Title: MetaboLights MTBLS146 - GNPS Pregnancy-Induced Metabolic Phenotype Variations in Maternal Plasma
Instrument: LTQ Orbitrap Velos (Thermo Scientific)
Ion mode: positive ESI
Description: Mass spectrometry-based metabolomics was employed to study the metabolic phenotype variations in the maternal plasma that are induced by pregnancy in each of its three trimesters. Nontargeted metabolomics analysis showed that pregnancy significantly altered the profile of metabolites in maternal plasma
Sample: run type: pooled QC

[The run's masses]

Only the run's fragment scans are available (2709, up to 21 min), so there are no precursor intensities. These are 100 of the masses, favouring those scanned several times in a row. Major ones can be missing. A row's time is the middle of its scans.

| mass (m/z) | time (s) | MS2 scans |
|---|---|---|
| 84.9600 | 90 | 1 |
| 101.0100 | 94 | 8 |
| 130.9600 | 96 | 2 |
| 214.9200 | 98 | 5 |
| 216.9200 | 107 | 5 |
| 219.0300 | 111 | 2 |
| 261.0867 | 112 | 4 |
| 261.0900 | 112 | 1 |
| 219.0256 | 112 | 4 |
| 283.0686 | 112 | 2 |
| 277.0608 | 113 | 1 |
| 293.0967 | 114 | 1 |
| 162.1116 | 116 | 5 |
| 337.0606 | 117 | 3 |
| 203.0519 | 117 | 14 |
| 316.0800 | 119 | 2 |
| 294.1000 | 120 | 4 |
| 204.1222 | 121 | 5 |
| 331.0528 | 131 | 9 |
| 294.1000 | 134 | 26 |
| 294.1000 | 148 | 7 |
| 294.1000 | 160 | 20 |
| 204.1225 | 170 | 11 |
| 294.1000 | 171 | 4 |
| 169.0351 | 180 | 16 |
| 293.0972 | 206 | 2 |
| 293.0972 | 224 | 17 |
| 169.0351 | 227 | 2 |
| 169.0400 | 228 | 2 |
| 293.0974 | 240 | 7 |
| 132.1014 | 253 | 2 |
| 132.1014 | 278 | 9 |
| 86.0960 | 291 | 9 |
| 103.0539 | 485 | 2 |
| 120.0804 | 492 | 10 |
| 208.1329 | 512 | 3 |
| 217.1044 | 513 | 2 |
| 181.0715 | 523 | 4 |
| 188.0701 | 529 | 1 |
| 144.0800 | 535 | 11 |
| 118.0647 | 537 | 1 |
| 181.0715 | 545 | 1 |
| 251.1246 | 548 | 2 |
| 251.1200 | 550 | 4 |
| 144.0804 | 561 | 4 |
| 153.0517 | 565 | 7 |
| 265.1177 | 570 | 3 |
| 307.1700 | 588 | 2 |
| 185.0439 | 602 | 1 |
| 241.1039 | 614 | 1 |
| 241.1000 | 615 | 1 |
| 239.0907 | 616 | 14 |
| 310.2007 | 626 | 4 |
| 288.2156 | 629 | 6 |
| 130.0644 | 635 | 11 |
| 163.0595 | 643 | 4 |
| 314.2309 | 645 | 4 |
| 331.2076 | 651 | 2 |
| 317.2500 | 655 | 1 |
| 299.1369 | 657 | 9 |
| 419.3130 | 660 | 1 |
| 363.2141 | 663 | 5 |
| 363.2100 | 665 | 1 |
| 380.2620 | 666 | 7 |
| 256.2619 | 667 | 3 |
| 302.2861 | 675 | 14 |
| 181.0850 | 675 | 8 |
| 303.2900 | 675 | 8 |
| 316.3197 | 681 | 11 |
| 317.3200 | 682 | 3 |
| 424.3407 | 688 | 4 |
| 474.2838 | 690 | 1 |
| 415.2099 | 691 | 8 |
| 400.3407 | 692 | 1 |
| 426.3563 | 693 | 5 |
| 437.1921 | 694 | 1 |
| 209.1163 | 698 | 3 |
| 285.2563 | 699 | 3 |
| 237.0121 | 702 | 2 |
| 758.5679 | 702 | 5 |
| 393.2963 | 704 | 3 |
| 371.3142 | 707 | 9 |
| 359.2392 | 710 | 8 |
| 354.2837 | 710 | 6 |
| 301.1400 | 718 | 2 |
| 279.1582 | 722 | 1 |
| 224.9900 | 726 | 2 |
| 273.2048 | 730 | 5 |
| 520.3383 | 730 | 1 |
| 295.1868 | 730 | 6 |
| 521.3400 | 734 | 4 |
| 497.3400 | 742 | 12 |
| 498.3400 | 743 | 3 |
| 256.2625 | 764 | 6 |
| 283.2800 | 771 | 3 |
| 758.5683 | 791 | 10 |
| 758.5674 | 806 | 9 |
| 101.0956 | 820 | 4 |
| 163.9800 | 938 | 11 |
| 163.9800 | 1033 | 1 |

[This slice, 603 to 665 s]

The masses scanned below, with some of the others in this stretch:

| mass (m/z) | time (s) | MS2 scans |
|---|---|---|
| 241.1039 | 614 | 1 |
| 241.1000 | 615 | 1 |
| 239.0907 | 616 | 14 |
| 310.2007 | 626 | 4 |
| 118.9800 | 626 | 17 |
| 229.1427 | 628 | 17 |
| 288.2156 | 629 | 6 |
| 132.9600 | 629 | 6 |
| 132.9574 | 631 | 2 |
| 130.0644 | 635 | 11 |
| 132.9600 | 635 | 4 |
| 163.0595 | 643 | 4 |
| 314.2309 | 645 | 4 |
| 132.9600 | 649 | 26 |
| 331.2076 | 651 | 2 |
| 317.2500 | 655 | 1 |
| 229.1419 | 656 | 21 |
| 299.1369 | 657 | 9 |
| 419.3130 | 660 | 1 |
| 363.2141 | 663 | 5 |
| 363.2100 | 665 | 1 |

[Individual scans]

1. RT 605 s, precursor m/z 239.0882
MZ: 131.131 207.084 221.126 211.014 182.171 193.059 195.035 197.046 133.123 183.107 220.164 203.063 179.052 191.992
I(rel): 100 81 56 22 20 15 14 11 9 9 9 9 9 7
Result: Likely siloxane background ion. This scan alone may not settle the call.

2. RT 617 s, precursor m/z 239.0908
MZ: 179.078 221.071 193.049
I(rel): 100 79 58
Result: Best ion formula, uncertain: C12H15O5+. This scan alone may not settle the call. Some main peaks are unassigned, so the spectrum may be mixed.

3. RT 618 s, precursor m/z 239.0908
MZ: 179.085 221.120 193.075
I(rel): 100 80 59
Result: Best ion formula, uncertain: C12H15O5+. This scan alone may not settle the call. Some main peaks are unassigned, so the spectrum may be mixed.

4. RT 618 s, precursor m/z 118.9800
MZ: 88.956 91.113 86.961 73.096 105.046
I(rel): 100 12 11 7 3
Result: Likely inorganic or metal-containing ion. This scan alone may not settle the call.

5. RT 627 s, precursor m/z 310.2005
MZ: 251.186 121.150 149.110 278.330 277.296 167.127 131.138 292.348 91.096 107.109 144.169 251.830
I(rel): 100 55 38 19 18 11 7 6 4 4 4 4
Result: Best ion formula, uncertain: C15H29NNaO4+. Another ion of the same compound would help confirm this. Some main peaks are unassigned, so the spectrum may be mixed.

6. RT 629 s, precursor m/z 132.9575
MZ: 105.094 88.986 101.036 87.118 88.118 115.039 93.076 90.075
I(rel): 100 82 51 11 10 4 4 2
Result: Likely inorganic or metal-containing ion. This scan alone may not settle the call.

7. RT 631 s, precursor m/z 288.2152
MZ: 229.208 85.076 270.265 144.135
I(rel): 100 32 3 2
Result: Best ion formula, uncertain: C15H30NO4+. This scan alone may not settle the call. Some main peaks are unassigned, so the spectrum may be mixed.

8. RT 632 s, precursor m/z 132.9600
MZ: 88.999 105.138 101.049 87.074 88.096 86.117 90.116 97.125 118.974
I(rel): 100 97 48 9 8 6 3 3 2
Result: Likely inorganic or metal-containing ion. This scan alone may not settle the call.

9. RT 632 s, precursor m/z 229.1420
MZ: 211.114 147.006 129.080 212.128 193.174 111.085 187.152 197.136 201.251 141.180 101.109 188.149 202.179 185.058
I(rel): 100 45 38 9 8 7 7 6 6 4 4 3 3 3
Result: Best ion formula, uncertain: C12H21O4+. This scan alone may not settle the call. Some main peaks are unassigned, so the spectrum may be mixed.

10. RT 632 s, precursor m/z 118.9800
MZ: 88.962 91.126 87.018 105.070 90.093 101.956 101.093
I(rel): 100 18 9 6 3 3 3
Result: Likely inorganic or metal-containing ion. This scan alone may not settle the call.

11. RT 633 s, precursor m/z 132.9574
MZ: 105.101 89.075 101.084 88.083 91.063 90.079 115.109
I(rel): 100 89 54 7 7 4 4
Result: Likely inorganic or metal-containing ion. This scan alone may not settle the call.

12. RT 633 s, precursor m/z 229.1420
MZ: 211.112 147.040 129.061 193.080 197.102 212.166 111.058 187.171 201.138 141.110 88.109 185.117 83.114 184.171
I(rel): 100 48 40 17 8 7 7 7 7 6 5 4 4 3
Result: Best ion formula, uncertain: C12H21O4+. This scan alone may not settle the call. Some main peaks are unassigned, so the spectrum may be mixed.

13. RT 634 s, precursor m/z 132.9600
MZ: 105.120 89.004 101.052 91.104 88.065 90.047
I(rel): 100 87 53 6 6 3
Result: Likely inorganic or metal-containing ion. This scan alone may not settle the call.

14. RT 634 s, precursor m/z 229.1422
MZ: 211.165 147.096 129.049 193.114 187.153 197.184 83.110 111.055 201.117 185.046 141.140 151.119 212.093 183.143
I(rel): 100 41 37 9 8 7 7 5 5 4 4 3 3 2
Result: Best ion formula, uncertain: C12H21O4+. This scan alone may not settle the call. Some main peaks are unassigned, so the spectrum may be mixed.

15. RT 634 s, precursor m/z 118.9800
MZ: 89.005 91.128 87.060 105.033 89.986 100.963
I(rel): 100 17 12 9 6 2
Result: Likely inorganic or metal-containing ion. This scan alone may not settle the call.

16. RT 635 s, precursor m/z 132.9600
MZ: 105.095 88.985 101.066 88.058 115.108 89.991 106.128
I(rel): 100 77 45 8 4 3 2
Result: Likely inorganic or metal-containing ion. This scan alone may not settle the call.

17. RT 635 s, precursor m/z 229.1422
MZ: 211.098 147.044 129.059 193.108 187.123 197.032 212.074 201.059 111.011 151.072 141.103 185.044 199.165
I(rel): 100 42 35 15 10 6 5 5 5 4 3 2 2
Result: Best ion formula, uncertain: C12H21O4+. This scan alone may not settle the call. Some main peaks are unassigned, so the spectrum may be mixed.

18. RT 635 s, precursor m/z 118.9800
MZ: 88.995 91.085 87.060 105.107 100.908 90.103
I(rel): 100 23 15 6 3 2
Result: Likely inorganic or metal-containing ion. This scan alone may not settle the call.

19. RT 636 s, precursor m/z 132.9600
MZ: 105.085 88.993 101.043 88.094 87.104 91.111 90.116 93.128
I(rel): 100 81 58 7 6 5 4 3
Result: Likely inorganic or metal-containing ion. This scan alone may not settle the call.

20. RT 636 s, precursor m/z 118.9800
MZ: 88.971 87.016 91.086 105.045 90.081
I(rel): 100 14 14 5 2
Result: Likely inorganic or metal-containing ion. This scan alone may not settle the call.

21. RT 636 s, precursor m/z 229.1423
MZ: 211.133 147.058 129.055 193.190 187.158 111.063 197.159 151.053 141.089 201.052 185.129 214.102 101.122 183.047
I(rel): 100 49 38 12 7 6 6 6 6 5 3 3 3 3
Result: Best ion formula, uncertain: C12H21O4+. This scan alone may not settle the call.
Assigned peaks: 129.055 C6H9O3+ | 211.133 C12H19O3+ (loss of H2O)

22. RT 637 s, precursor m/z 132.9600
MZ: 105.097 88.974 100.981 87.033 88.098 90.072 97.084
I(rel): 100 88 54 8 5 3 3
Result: Likely inorganic or metal-containing ion. This scan alone may not settle the call.

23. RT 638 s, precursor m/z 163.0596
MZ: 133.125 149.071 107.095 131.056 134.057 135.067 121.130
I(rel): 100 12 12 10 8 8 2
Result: Best ion formula, uncertain: C6H11O5+. This scan alone may not settle the call. Some main peaks are unassigned, so the spectrum may be mixed.

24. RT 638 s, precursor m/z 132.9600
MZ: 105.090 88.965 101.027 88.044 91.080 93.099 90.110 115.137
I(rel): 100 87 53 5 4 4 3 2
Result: Likely inorganic or metal-containing ion. This scan alone may not settle the call.

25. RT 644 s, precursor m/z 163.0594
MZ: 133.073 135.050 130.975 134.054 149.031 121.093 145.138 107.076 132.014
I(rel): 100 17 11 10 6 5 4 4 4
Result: Best ion formula, uncertain: C6H11O5+. This scan alone may not settle the call. Some main peaks are unassigned, so the spectrum may be mixed.

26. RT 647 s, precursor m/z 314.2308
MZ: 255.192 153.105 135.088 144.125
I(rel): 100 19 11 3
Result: Best ion formula, uncertain: C17H32NO4+. This scan alone may not settle the call. Some main peaks are unassigned, so the spectrum may be mixed.

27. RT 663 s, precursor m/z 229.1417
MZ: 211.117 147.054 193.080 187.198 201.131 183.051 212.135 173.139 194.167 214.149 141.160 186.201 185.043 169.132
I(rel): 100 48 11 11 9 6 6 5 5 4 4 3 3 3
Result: Best ion formula, uncertain: C12H21O4+. This scan alone may not settle the call. Some main peaks are unassigned, so the spectrum may be mixed.

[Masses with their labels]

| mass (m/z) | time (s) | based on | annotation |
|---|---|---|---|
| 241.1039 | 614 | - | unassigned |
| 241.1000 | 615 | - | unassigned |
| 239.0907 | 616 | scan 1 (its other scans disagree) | probably a siloxane background ion |
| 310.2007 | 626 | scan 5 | tentatively C15H29NNaO4+ (the spectrum may be mixed) |
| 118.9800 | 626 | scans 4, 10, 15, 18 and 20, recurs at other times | probably an inorganic or metal-containing ion (perhaps background, or a peak's tail) |
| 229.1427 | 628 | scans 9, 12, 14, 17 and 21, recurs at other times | tentatively C12H21O4+ (the spectrum may be mixed) (perhaps background, or a peak's tail) |
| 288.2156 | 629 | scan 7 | tentatively C15H30NO4+ (the spectrum may be mixed) |
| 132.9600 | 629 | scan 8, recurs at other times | probably an inorganic or metal-containing ion (perhaps background, or a peak's tail) |
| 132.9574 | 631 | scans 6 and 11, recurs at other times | probably an inorganic or metal-containing ion (perhaps background, or a peak's tail) |
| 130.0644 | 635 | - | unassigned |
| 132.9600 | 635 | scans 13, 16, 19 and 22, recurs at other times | probably an inorganic or metal-containing ion (perhaps background, or a peak's tail) |
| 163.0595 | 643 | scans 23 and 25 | tentatively C6H11O5+ (the spectrum may be mixed) |
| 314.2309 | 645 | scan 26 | tentatively C17H32NO4+ (the spectrum may be mixed) |
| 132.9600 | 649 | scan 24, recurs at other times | probably an inorganic or metal-containing ion (perhaps background, or a peak's tail) |
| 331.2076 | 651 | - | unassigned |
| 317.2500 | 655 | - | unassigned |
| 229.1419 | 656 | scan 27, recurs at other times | tentatively C12H21O4+ (the spectrum may be mixed) (perhaps background, or a peak's tail) |
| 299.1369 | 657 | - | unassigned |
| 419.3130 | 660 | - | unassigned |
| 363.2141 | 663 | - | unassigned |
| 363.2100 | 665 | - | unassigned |